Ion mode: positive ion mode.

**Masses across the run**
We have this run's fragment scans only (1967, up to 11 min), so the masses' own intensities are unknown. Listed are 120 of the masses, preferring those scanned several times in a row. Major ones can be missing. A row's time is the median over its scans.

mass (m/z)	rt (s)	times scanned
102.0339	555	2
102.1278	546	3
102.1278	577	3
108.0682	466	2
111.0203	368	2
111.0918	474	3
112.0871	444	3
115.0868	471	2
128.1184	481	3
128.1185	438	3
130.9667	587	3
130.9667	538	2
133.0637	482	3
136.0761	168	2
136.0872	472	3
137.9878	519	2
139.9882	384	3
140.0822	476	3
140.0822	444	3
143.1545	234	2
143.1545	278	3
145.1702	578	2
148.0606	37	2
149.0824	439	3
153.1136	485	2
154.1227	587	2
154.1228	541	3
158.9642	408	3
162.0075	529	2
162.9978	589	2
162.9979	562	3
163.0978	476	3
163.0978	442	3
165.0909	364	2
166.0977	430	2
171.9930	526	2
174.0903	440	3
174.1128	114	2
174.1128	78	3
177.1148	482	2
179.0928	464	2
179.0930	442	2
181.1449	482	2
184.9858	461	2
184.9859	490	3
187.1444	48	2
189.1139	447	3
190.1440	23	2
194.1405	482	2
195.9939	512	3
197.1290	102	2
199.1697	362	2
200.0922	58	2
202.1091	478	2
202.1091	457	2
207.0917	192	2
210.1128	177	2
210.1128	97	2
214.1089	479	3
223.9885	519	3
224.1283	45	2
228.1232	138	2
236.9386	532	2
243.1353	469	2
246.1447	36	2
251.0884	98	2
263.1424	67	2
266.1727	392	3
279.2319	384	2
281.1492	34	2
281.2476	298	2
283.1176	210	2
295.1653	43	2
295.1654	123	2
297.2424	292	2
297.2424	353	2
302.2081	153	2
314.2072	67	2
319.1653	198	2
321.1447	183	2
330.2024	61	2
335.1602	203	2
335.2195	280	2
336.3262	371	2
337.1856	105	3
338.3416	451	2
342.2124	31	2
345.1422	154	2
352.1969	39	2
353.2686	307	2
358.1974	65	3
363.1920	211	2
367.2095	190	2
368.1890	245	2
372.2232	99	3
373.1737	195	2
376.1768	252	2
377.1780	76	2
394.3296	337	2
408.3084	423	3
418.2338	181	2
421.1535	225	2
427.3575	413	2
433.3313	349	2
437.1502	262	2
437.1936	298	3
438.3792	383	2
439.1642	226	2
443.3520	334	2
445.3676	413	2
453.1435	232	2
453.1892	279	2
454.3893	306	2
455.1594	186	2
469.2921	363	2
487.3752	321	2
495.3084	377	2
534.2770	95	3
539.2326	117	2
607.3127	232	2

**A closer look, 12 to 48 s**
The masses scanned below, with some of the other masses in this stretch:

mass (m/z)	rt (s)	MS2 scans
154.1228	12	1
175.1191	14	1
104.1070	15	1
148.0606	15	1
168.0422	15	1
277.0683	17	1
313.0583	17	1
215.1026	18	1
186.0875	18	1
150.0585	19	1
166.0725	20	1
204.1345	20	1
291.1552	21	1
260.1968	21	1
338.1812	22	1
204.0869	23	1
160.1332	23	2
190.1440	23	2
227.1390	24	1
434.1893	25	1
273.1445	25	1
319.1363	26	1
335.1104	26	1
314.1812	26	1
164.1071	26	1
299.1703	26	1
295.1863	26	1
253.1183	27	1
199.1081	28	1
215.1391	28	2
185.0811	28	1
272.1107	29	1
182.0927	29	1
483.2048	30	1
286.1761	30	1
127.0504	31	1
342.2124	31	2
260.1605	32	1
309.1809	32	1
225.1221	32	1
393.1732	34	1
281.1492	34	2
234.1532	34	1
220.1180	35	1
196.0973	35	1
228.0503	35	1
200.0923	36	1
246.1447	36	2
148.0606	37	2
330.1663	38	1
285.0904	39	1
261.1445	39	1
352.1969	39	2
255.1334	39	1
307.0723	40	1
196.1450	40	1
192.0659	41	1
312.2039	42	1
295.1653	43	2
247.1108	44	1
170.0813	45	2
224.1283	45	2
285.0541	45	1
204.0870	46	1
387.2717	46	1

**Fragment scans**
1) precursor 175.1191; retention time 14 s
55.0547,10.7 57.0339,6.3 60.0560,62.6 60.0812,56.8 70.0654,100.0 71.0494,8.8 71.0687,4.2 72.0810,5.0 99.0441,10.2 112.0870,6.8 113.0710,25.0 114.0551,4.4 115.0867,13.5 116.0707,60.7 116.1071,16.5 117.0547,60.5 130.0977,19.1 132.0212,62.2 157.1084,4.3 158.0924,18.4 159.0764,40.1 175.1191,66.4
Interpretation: Ion C6H15N4O2+, likely [M+H]+ of C6H14N4O2; structure open. Class: Carboxylic acids and derivatives.
Peaks: 55.0547 C4H7+; 57.0339 C3H5O+; 60.0812 C3H10N+; 70.0654 C4H8N+; 71.0494 C4H7O+; 72.0810 C4H10N+; 112.0870 C5H10N3+ (CH5NO2 lost); 113.0710 C5H9N2O+ (CH6N2O lost); 114.0551 C5H8NO2+ (CH7N3 lost); 115.0867 C5H11N2O+ (CH4N2O lost); 116.0707 C5H10NO2+ (CH5N3 lost); 130.0977 C5H12N3O+ (CH3NO lost); 157.1084 C6H13N4O+ (H2O lost); 158.0924 C6H12N3O2+ (NH3 lost); 175.1191 C6H15N4O2+ (precursor)
Ranked candidates for C6H14N4O2 [M+H]+: 0.44 Arginine, NC(N)=NCCCC(N)C(=O)O; 0.56 not listed

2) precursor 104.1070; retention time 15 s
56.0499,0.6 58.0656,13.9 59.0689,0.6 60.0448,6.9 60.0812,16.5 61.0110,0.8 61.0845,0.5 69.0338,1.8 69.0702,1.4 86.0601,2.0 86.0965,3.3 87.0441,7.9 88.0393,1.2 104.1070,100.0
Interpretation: C5H14NO, seen as [M]+; assigned to Choline, C[N+](C)(C)CCO. Class: Organonitrogen compounds.
Peaks: 58.0656 C3H8N+ dimethyliminium; 60.0448 C2H6NO+ (C3H8 lost); 60.0812 C3H10N+ protonated trimethylamine; 69.0702 C5H9+ (H2O + NH3 lost); 86.0965 C5H12N+ (H2O lost); 104.1070 C5H14NO+ (precursor)
Ranked candidates for C5H14NO [M]+: 0.92 Choline, C[N+](C)(C)CCO; 0.08 not listed

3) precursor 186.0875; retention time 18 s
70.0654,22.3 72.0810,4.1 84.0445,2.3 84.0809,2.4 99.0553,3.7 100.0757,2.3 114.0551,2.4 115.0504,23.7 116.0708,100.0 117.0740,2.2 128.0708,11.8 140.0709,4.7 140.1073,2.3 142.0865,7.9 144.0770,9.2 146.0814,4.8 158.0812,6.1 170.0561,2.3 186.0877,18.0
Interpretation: Ion formula probably C7H12N3O3+.
Peaks: 70.0654 C4H8N+; 72.0810 C4H10N+; 115.0504 C4H7N2O2+ (C3H5NO lost); 116.0708 C5H10NO2+ (C2H2N2O lost); 128.0708 C6H10NO2+ (CH2N2O lost); 144.0770 C5H10N3O2+ (C2H2O lost); 146.0814 C6H12NO3+ (CN2 lost); 186.0877 C7H12N3O3+ (precursor)
Ranked candidates for C7H11N3O3 [M+H]+: 0.11 N=C(N)C(=O)N1CCCC1C(=O)O (in silico); 0.89 not listed

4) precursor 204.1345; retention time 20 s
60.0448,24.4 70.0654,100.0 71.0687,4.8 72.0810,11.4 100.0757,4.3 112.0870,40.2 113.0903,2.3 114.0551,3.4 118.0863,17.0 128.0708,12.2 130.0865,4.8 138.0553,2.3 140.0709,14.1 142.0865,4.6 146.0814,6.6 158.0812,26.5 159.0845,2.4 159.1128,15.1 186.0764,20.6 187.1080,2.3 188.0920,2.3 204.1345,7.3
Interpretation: Composition C8H18N3O3+; not identified further. Class: Carboxylic acids and derivatives.
Peaks: 60.0448 C2H6NO+; 70.0654 C4H8N+; 72.0810 C4H10N+; 100.0757 C5H10NO+; 112.0870 C5H10N3+ (C3H8O3 lost); 118.0863 C5H12NO2+ (C3H6N2O lost); 128.0708 C6H10NO2+ (C2H8N2O lost); 130.0865 C6H12NO2+ (C2H6N2O lost); 140.0709 C7H10NO2+; 142.0865 C7H12NO2+ (CH6N2O lost); 146.0814 C6H12NO3+ (C2H6N2 lost); 158.0812 C7H12NO3+ (CH6N2 lost); 159.1128 C7H15N2O2+ (CH3NO lost); 204.1345 C8H18N3O3+ (precursor)

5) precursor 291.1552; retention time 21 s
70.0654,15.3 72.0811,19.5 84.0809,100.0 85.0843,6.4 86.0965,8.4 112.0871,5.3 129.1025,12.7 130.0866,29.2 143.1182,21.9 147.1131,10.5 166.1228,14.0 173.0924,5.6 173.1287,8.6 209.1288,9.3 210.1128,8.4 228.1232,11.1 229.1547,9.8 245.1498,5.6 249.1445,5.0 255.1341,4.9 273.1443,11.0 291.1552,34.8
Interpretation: Ion C12H23N2O6+, likely [M+H]+ of C12H22N2O6; structure open. Class: Carboxylic acids and derivatives.
Peaks: 70.0654 C4H8N+; 72.0811 C4H10N+; 84.0809 C5H10N+; 86.0965 C5H12N+; 129.1025 C6H13N2O+; 130.0866 C6H12NO2+; 143.1182 C7H15N2O+; 147.1131 C6H15N2O2+; 166.1228 C10H16NO+; 173.0924 C7H13N2O3+; 173.1287 C8H17N2O2+; 209.1288 C11H17N2O2+; 210.1128 C11H16NO3+; 228.1232 C11H18NO4+ (CH5NO2 lost); 229.1547 C11H21N2O3+ (CH2O3 lost); 245.1498 C11H21N2O4+ (CH2O2 lost); 249.1445 C10H21N2O5+ (C2H2O lost); 255.1341 C12H19N2O4+ (2 H2O lost); 273.1443 C12H21N2O5+ (H2O lost); 291.1552 C12H23N2O6+ (precursor)
Ranked candidates for C12H22N2O6 [M+H]+: 0.17 CC(O)(CC(=O)O)CC(=O)NC(CCCCN)C(=O)O; 0.06 CC(O)(CC(=O)O)CC(=O)NCCCCC(N)C(=O)O (in silico); 0.77 not listed

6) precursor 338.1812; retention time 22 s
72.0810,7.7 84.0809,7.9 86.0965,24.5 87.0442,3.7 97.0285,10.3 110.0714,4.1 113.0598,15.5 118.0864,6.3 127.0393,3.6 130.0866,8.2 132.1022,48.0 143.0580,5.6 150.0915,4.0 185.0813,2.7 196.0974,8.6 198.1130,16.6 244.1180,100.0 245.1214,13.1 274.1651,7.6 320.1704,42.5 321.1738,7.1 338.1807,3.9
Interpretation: Ion C14H28NO8+, likely [M+H]+ of C14H27NO8; structure open. Class: Carboxylic acids and derivatives.
Peaks: 72.0810 C4H10N+; 84.0809 C5H10N+; 86.0965 C5H12N+; 97.0285 C5H5O2+; 113.0598 C6H9O2+; 118.0864 C5H12NO2+; 130.0866 C6H12NO2+; 132.1022 C6H14NO2+; 150.0915 C9H12NO+; 244.1180 C11H18NO5+; 274.1651 C13H24NO5+ (CH2O2 + H2O lost); 320.1704 C14H26NO7+ (H2O lost); 338.1807 C14H28NO8+ (precursor)

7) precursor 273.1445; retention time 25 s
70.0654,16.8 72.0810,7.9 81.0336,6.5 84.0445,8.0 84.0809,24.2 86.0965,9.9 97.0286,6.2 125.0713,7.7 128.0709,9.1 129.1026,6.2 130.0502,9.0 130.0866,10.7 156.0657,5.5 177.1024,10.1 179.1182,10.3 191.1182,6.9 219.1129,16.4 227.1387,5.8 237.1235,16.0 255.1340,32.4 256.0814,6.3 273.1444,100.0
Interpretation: Appears at about the same time as scan 5, and together they fit one molecule, C12H22N2O6, as [M+H]+ there and [M+H-H2O]+ here. That would make the ion C12H21N2O5+.
Peaks: 70.0654 C4H8N+; 72.0810 C4H10N+; 81.0336 C5H5O+; 84.0445 C4H6NO+; 84.0809 C5H10N+; 86.0965 C5H12N+; 97.0286 C5H5O2+; 125.0713 C6H9N2O+; 128.0709 C6H10NO2+; 129.1026 C6H13N2O+; 130.0502 C5H8NO3+; 130.0866 C6H12NO2+; 156.0657 C7H10NO3+; 177.1024 C10H13N2O+; 179.1182 C10H15N2O+ (C2H6O4 lost); 191.1182 C11H15N2O+; 219.1129 C12H15N2O2+ (3 H2O lost); 227.1387 C11H19N2O3+ (CH2O2 lost); 237.1235 C12H17N2O3+ (2 H2O lost); 255.1340 C12H19N2O4+ (H2O lost); 273.1444 C12H21N2O5+ (precursor)

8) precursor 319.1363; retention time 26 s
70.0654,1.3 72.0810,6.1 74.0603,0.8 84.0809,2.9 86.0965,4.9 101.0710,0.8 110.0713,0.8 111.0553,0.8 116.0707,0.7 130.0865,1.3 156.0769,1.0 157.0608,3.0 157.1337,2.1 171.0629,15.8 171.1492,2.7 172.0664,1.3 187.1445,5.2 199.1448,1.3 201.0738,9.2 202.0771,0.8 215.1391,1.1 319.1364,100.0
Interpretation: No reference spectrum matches. Formula: undetermined. Small ions: 171.1492 C9H19N2O+, 157.1337 C8H17N2O+, 157.0608 C6H9N2O3+, 156.0769 C6H10N3O2+, 130.0865 C6H12NO2+, 111.0553 C5H7N2O+, 86.0965 C5H12N+, 84.0809 C5H10N+, 74.0603 C3H8NO+, 72.0810 C4H10N+, 70.0654 C4H8N+. Possible markers: 86.0965 (leucine or isoleucine immonium), 84.0809 (lysine or pipecolate immonium).

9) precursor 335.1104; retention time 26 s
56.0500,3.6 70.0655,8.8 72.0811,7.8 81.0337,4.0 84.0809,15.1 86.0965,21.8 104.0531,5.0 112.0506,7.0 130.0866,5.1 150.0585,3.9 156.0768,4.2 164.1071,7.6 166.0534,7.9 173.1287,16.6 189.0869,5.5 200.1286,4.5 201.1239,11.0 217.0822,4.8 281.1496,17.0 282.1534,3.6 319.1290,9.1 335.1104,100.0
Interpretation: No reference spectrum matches. Formula: undetermined. Small ions: 173.1287 C8H17N2O2+, 164.1071 C10H14NO+, 156.0768 C6H10N3O2+, 130.0866 C6H12NO2+, 112.0506 C4H6N3O+, 86.0965 C5H12N+, 84.0809 C5H10N+, 81.0337 C5H5O+, 72.0811 C4H10N+, 70.0655 C4H8N+, 56.0500 C3H6N+. Possible markers: 86.0965 (leucine or isoleucine immonium), 84.0809 (lysine or pipecolate immonium), 70.0655 (proline immonium).

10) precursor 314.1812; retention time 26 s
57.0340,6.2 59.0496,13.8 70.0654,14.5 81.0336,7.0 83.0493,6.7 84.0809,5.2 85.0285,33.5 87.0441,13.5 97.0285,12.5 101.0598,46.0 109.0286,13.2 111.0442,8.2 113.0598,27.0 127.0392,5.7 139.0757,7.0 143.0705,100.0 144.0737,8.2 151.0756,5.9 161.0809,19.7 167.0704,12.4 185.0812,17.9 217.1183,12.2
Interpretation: Ion C12H28NO8+, likely [M+NH4]+ of C12H24O8; structure open.
Peaks: 57.0340 C3H5O+; 59.0496 C3H7O+; 81.0336 C5H5O+; 83.0493 C5H7O+; 85.0285 C4H5O2+; 87.0441 C4H7O2+; 97.0285 C5H5O2+; 101.0598 C5H9O2+; 109.0286 C6H5O2+; 111.0442 C6H7O2+; 113.0598 C6H9O2+; 127.0392 C6H7O3+; 139.0757 C8H11O2+; 143.0705 C7H11O3+; 151.0756 C9H11O2+; 161.0809 C7H13O4+; 167.0704 C9H11O3+; 185.0812 C9H13O4+

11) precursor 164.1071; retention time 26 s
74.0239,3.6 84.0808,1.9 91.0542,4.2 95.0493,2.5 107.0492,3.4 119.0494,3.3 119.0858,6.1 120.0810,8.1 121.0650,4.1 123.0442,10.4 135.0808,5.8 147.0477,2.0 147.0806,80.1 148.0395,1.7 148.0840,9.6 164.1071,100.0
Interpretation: Ion C10H14NO+, likely [M+H]+ of C10H13NO; structure open. Class: Tetrahydroisoquinolines.
Peaks: 91.0542 C7H7+ (C3H7NO lost); 107.0492 C7H7O+ (C3H7N lost); 119.0494 C8H7O+ (C2H7N lost); 119.0858 C9H11+ (CH3NO lost); 120.0810 C8H10N+ (C2H4O lost); 121.0650 C8H9O+ (C2H5N lost); 135.0808 C9H11O+ (CH3N lost); 147.0806 C10H11O+ (NH3 lost); 164.1071 C10H14NO+ (precursor)
Ranked candidates for C10H13NO [M+H]+: 0.06 2,3,4,5-tetrahydro-1H-3-benzazepin-7-ol, Oc1ccc2c(c1)CCNCC2; 0.06 1-methyl-1,2,3,4-tetrahydroisoquinolin-6-ol, CC1NCCc2cc(O)ccc21; 0.04 3-methyl-1,2,3,4-tetrahydroisoquinolin-8-ol, CC1Cc2cccc(O)c2CN1; 0.84 not listed

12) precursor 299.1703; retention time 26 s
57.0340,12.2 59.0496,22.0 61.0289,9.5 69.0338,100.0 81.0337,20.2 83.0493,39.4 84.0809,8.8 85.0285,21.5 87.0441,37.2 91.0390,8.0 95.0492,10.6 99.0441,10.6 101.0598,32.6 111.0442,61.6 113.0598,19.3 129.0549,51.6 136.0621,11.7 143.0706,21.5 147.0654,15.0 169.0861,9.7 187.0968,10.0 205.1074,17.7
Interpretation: Ion formula probably C12H27O8+.
Peaks: 57.0340 C3H5O+; 59.0496 C3H7O+; 61.0289 C2H5O2+; 69.0338 C4H5O+; 81.0337 C5H5O+; 83.0493 C5H7O+; 85.0285 C4H5O2+; 87.0441 C4H7O2+; 91.0390 C3H7O3+; 95.0492 C6H7O+; 99.0441 C5H7O2+; 101.0598 C5H9O2+; 111.0442 C6H7O2+; 113.0598 C6H9O2+; 129.0549 C6H9O3+; 143.0706 C7H11O3+; 147.0654 C6H11O4+; 169.0861 C9H13O3+; 187.0968 C9H15O4+; 205.1074 C9H17O5+

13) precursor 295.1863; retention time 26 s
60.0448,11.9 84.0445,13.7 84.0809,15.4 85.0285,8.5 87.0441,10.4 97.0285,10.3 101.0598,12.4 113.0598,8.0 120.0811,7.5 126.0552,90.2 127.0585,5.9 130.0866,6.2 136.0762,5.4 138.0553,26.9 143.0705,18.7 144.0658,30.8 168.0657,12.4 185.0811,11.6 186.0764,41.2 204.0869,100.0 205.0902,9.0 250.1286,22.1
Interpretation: Ion C12H27N2O6+, likely [M+NH4]+ of C12H23NO6; structure open. Class: Organooxygen compounds.
Peaks: 60.0448 C2H6NO+; 84.0445 C4H6NO+; 84.0809 C5H10N+; 85.0285 C4H5O2+; 87.0441 C4H7O2+; 97.0285 C5H5O2+; 101.0598 C5H9O2+; 113.0598 C6H9O2+; 120.0811 C8H10N+; 126.0552 C6H8NO2+; 130.0866 C6H12NO2+; 136.0762 C8H10NO+; 138.0553 C7H8NO2+; 143.0705 C7H11O3+; 144.0658 C6H10NO3+; 185.0811 C9H13O4+; 250.1286 C10H20NO6+ (C2H7N lost)
Ranked candidates for C12H23NO6 [M+NH4]+: 0.09 CCC(C)OC1OC(CO)C(O)C(O)C1NC(C)=O; 0.09 CCCCOC1OC(CO)C(O)C(O)C1NC(C)=O; 0.09 tert-Butyl 2-acetamido-2-deoxy-b-glucopyranoside, CC(=O)NC1C(OC(C)(C)C)OC(CO)C(O)C1O; 0.73 not listed

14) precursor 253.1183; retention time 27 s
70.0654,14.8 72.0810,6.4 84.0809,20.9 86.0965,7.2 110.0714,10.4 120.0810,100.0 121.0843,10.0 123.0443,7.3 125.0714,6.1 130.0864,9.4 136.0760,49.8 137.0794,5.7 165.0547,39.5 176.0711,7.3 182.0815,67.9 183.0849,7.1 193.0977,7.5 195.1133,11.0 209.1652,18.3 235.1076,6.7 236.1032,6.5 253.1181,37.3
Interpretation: Tentatively H-Beta-Ala-Tyr-OH, NCCC(=O)NC(Cc1ccc(O)cc1)C(=O)O or a related isomer (C12H16N2O4, [M+H]+).
Peaks: 70.0654 C4H8N+; 72.0810 C4H10N+; 84.0809 C5H10N+; 86.0965 C5H12N+; 120.0810 C8H10N+; 123.0443 C7H7O2+; 125.0714 C6H9N2O+; 130.0864 C6H12NO2+; 136.0760 C8H10NO+; 165.0547 C9H9O3+ (C3H8N2O lost); 176.0711 C10H10NO2+ (C2H7NO2 lost); 182.0815 C9H12NO3+ (C3H5NO lost); 193.0977 C10H13N2O2+ (C2H4O2 lost); 195.1133 C10H15N2O2+ (C2H2O2 lost); 235.1076 C12H15N2O3+ (H2O lost); 253.1181 C12H17N2O4+ (precursor)

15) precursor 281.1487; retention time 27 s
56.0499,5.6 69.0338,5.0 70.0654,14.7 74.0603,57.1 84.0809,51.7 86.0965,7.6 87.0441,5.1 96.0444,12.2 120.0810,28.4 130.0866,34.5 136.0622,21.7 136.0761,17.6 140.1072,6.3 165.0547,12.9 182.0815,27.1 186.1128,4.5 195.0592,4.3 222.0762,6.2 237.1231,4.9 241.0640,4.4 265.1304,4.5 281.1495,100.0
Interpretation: Ion formula probably C14H21N2O4+.
Peaks: 56.0499 C3H6N+; 69.0338 C4H5O+; 70.0654 C4H8N+; 74.0603 C3H8NO+; 84.0809 C5H10N+; 86.0965 C5H12N+; 87.0441 C4H7O2+; 96.0444 C5H6NO+; 120.0810 C8H10N+; 130.0866 C6H12NO2+; 136.0761 C8H10NO+; 140.1072 C8H14NO+; 165.0547 C9H9O3+; 182.0815 C9H12NO3+ (C5H9NO lost); 186.1128 C9H16NO3+ (C5H5NO lost); 222.0762 C11H12NO4+ (C3H9N lost); 237.1231 C12H17N2O3+ (C2H4O lost); 281.1495 C14H21N2O4+ (precursor)

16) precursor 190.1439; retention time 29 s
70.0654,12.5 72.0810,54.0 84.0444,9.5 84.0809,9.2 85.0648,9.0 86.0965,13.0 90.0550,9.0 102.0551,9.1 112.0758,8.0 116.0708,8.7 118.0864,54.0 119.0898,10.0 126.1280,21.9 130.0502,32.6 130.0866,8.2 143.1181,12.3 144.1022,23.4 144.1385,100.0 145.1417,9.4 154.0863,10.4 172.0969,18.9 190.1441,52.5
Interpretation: Ion C9H20NO3+, likely [M+H]+ of C9H19NO3; structure open.
Peaks: 70.0654 C4H8N+; 72.0810 C4H10N+; 84.0444 C4H6NO+; 84.0809 C5H10N+; 85.0648 C5H9O+; 86.0965 C5H12N+; 90.0550 C3H8NO2+; 102.0551 C4H8NO2+ (C5H12O lost); 112.0758 C6H10NO+; 116.0708 C5H10NO2+ (C4H10O lost); 118.0864 C5H12NO2+ (C4H8O lost); 126.1280 C8H16N+ (CH2O2 + H2O lost); 130.0866 C6H12NO2+ (C3H8O lost); 144.1022 C7H14NO2+ (C2H6O lost); 144.1385 C8H18NO+ (CH2O2 lost); 190.1441 C9H20NO3+ (precursor)

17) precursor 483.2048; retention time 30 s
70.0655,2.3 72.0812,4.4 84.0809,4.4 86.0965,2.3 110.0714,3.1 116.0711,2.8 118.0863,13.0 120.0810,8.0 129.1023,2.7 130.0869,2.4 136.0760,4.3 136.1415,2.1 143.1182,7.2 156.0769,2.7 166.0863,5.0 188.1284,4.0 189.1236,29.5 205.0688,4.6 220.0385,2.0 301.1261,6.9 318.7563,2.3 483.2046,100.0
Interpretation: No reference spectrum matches. Formula: undetermined. Small ions: 156.0769 C6H10N3O2+, 143.1182 C7H15N2O+, 136.0760 C8H10NO+, 130.0869 C6H12NO2+, 129.1023 C6H13N2O+, 120.0810 C8H10N+, 118.0863 C5H12NO2+, 116.0711 C5H10NO2+, 110.0714 C5H8N3+, 86.0965 C5H12N+, 84.0809 C5H10N+, 72.0812 C4H10N+, 70.0655 C4H8N+. Possible markers: 120.0810 (phenylalanine immonium).

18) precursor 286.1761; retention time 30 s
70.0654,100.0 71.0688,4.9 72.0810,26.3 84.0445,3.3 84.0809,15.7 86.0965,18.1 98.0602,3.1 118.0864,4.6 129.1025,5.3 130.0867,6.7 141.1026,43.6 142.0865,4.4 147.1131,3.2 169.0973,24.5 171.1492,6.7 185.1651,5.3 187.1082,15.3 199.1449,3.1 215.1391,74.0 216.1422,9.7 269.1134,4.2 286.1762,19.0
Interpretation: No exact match. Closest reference: alanylprolyllysine, CC(N)C(=O)N1CCCC1C(=O)NC(CCCCN)C(=O)O ([M+H]+ 315.2027), shifted by -29.0265 (-CH3N). So [M+H]+ of C13H23N3O4. The scaffold is a hypothesis.
Peaks: 70.0654 C4H8N+; 72.0810 C4H10N+; 84.0809 C5H10N+; 98.0602 C5H8NO+; 118.0864 C5H12NO2+; 129.1025 C6H13N2O+; 130.0867 C6H12NO2+; 141.1026 C7H13N2O+; 147.1131 C6H15N2O2+; 169.0973 C8H13N2O2+; 187.1082 C8H15N2O3+ (C5H9NO lost); 215.1391 C10H19N2O3+ (C3H5NO lost); 286.1762 C13H24N3O4+ (precursor)

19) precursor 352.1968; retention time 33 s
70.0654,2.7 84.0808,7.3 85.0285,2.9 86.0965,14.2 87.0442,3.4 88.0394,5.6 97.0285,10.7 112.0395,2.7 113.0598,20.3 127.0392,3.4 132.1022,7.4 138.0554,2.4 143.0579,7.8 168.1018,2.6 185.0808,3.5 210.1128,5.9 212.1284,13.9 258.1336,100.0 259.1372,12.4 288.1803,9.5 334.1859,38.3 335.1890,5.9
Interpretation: Composition C15H30NO8+; not identified further. Class: Carboxylic acids and derivatives.
Peaks: 84.0808 C5H10N+; 86.0965 C5H12N+; 88.0394 C3H6NO2+; 97.0285 C5H5O2+; 113.0598 C6H9O2+; 132.1022 C6H14NO2+; 258.1336 C12H20NO5+; 288.1803 C14H26NO5+ (CH2O2 + H2O lost); 334.1859 C15H28NO7+ (H2O lost)

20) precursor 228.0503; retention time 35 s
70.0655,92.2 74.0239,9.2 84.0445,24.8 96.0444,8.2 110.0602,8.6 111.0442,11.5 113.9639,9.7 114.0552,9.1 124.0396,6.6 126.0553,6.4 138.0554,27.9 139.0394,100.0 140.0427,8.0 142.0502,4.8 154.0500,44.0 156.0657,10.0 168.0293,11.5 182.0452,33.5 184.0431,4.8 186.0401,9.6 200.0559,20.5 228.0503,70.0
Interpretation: Ion formula probably C9H10NO6+.
Peaks: 74.0239 C2H4NO2+; 84.0445 C4H6NO+; 96.0444 C5H6NO+; 110.0602 C6H8NO+; 111.0442 C6H7O2+; 114.0552 C5H8NO2+; 124.0396 C6H6NO2+; 126.0553 C6H8NO2+; 138.0554 C7H8NO2+ (C2H2O4 lost); 139.0394 C7H7O3+ (C2H3NO3 lost); 142.0502 C6H8NO3+ (C3H2O3 lost); 154.0500 C7H8NO3+ (C2H2O3 lost); 156.0657 C7H10NO3+ (C2O3 lost); 168.0293 C7H6NO4+ (C2H4O2 lost); 182.0452 C8H8NO4+ (CH2O2 lost); 186.0401 C7H8NO5+ (C2H2O lost); 200.0559 C8H10NO5+ (CO lost); 228.0503 C9H10NO6+ (precursor)

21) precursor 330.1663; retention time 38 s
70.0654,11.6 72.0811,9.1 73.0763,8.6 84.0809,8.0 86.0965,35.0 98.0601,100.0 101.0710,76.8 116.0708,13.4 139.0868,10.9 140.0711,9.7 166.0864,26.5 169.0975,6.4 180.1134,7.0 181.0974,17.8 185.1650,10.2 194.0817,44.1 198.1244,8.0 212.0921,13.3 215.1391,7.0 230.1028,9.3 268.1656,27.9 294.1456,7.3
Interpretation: Ion formula probably C14H24N3O6+.
Peaks: 70.0654 C4H8N+; 72.0811 C4H10N+; 73.0763 C3H9N2+; 84.0809 C5H10N+; 86.0965 C5H12N+; 98.0601 C5H8NO+; 101.0710 C4H9N2O+; 116.0708 C5H10NO2+; 139.0868 C7H11N2O+; 140.0711 C7H10NO2+; 166.0864 C9H12NO2+; 169.0975 C8H13N2O2+; 180.1134 C9H14N3O+; 181.0974 C9H13N2O2+; 185.1650 C10H21N2O+; 194.0817 C10H12NO3+; 198.1244 C9H16N3O2+; 212.0921 C10H14NO4+; 215.1391 C10H19N2O3+; 230.1028 C10H16NO5+; 268.1656 C13H22N3O3+ (CH2O3 lost); 294.1456 C14H20N3O4+ (2 H2O lost)

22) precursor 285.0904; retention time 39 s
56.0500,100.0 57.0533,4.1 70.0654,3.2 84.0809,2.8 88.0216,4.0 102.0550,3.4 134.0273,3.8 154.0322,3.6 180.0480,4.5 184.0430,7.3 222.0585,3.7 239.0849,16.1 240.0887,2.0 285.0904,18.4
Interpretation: Ion C12H17N2O4S+, likely [M+H]+ of C12H16N2O4S; structure open. Class: Carboxylic acids and derivatives.
Peaks: 56.0500 C3H6N+; 180.0480 C9H10NOS+; 184.0430 C8H10NO2S+; 239.0849 C11H15N2O2S+ (CH2O2 lost); 285.0904 C12H17N2O4S+ (precursor)
Ranked candidates for C12H16N2O4S [M+H]+: 0.22 CC(=O)Nc1ccc(O)c(SCCC(N)C(=O)O)c1 (in silico); 0.78 not listed

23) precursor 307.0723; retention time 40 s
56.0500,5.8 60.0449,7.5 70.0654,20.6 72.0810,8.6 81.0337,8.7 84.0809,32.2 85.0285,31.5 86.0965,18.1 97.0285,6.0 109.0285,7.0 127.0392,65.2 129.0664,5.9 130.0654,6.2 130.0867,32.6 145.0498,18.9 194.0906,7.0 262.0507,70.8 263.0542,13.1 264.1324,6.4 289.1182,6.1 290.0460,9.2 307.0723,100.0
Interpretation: Elutes with scan 22, and together they fit one molecule, C12H16N2O4S, as [M+H]+ there and [M+Na]+ here. Without that clue: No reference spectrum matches. Tentative formulas, best first: C12H14F3N2O2S+, score 0.09. Mass differences fit NH3 to 290.0460, CH3NO to 262.0507. Small ions: 130.0867 C6H12NO2+, 129.0664 C5H9N2O2+, 127.0392 C6H7O3+, 109.0285 C6H5O2+, 97.0285 C5H5O2+, 86.0965 C5H12N+, 85.0285 C4H5O2+, 84.0809 C5H10N+, 81.0337 C5H5O+, 72.0810 C4H10N+, 70.0654 C4H8N+, 60.0449 C2H6NO+, 56.0500 C3H6N+. Possible markers: 86.0965 (leucine or isoleucine immonium), 84.0809 (lysine or pipecolate immonium), 70.0654 (proline immonium).

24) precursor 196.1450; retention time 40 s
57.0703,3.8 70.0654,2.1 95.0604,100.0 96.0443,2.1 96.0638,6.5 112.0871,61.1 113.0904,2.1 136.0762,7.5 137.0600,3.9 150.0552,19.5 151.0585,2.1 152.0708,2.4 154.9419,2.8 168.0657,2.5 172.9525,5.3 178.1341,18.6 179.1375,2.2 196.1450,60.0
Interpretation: Ion C10H18N3O+, likely [M+H]+ of C10H17N3O; structure open. Class: Fatty Acyls.
Peaks: 95.0604 C5H7N2+; 112.0871 C5H10N3+ (C5H8O lost); 136.0762 C8H10NO+ (C2H8N2 lost); 178.1341 C10H16N3+ (H2O lost); 196.1450 C10H18N3O+ (precursor)

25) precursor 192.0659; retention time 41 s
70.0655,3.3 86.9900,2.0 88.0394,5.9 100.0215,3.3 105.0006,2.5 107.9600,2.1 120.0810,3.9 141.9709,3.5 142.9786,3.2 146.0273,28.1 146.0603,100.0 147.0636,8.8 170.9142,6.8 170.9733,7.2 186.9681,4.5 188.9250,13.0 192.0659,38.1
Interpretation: Composition C10H10NO3+; not identified further. Possibly formed in the source.
Peaks: 88.0394 C3H6NO2+; 146.0603 C9H8NO+ (CH2O2 lost); 192.0659 C10H10NO3+ (precursor)

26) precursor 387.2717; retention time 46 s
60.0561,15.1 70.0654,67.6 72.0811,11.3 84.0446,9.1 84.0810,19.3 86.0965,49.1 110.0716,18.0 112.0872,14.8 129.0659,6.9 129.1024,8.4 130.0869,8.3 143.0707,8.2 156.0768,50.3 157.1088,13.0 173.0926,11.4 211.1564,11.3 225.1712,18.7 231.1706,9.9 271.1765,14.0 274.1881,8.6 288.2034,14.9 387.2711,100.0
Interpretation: Ion C17H35N6O4+, likely [M+H]+ of C17H34N6O4; structure open.
Peaks: 70.0654 C4H8N+; 72.0811 C4H10N+; 84.0446 C4H6NO+; 84.0810 C5H10N+; 86.0965 C5H12N+; 110.0716 C5H8N3+; 112.0872 C5H10N3+; 129.0659 C5H9N2O2+; 129.1024 C6H13N2O+; 130.0869 C6H12NO2+; 143.0707 C7H11O3+; 156.0768 C6H10N3O2+; 157.1088 C6H13N4O+; 173.0926 C7H13N2O3+; 211.1564 C10H19N4O+; 225.1712 C11H21N4O+; 231.1706 C11H23N2O3+; 271.1765 C12H23N4O3+; 274.1881 C11H24N5O3+; 288.2034 C12H26N5O3+ (C5H9NO lost); 387.2711 C17H35N6O4+ (precursor)

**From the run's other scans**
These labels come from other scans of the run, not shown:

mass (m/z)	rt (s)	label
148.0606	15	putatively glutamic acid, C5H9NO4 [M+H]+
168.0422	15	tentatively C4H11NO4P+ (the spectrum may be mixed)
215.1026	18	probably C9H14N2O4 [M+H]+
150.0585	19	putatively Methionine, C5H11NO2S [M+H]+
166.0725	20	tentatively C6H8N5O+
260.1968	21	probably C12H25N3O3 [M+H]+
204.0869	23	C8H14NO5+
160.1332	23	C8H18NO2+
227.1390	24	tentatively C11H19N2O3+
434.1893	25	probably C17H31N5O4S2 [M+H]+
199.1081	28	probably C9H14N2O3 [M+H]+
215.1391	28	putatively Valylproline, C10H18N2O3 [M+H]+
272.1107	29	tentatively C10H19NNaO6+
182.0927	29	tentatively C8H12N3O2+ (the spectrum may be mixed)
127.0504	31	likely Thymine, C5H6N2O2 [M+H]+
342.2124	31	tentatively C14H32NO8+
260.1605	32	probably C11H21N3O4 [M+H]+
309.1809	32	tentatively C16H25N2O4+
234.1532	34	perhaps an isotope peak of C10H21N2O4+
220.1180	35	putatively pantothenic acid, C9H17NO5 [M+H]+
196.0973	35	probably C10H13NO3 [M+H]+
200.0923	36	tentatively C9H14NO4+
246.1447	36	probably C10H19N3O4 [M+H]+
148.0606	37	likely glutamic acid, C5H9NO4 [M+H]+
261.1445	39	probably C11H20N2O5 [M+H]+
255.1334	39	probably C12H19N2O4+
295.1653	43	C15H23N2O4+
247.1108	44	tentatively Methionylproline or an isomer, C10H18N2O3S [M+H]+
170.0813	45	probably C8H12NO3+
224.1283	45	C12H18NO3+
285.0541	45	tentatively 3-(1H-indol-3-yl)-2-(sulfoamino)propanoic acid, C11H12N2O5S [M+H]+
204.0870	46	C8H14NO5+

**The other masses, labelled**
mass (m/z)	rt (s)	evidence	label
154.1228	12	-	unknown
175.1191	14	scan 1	probably C6H14N4O2 [M+H]+
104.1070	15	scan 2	Choline, C5H14NO [M]+
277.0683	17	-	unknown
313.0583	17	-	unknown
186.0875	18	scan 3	tentatively C7H12N3O3+
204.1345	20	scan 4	C8H18N3O3+
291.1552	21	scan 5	probably C12H22N2O6 [M+H]+
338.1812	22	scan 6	probably C14H27NO8 [M+H]+
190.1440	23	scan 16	probably C9H19NO3 [M+H]+
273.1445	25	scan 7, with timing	probably [M+H-H2O]+ of the molecule that gives 291.1552 (C12H22N2O6)
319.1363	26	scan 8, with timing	probably [M+Na]+ of the molecule that gives 314.1812 (C12H24O8)
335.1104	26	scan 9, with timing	probably [M+K]+ of the molecule that gives 314.1812 (C12H24O8)
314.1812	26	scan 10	probably C12H24O8 [M+NH4]+
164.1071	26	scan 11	probably C10H13NO [M+H]+
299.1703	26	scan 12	tentatively C12H27O8+
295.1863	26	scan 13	probably C12H23NO6 [M+NH4]+
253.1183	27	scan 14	tentatively H-Beta-Ala-Tyr-OH or an isomer, C12H16N2O4 [M+H]+
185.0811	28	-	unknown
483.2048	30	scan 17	unknown
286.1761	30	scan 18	probably C13H23N3O4 [M+H]+
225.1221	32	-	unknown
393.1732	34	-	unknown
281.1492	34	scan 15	tentatively C14H21N2O4+
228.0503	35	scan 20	tentatively C9H10NO6+
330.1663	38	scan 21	tentatively C14H24N3O6+
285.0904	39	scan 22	probably C12H16N2O4S [M+H]+
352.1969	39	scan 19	C15H30NO8+
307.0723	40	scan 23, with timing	probably [M+Na]+ of the molecule that gives 285.0904 (C12H16N2O4S)
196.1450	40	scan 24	probably C10H17N3O [M+H]+
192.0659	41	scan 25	probably C10H10NO3+
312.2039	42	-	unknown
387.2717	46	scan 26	probably C17H34N6O4 [M+H]+

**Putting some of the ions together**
- At 21 s, 2 masses probably come from one molecule, C12H22N2O6: 291.1552 [M+H]+ and 273.1445 [M+H-H2O]+.
- At 26 s, 3 masses probably come from one molecule, C12H24O8: 314.1812 [M+NH4]+, 319.1363 [M+Na]+ and 335.1104 [M+K]+.
- At 39 s, 2 masses probably come from one molecule, C12H16N2O4S: 285.0904 [M+H]+ and 307.0723 [M+Na]+.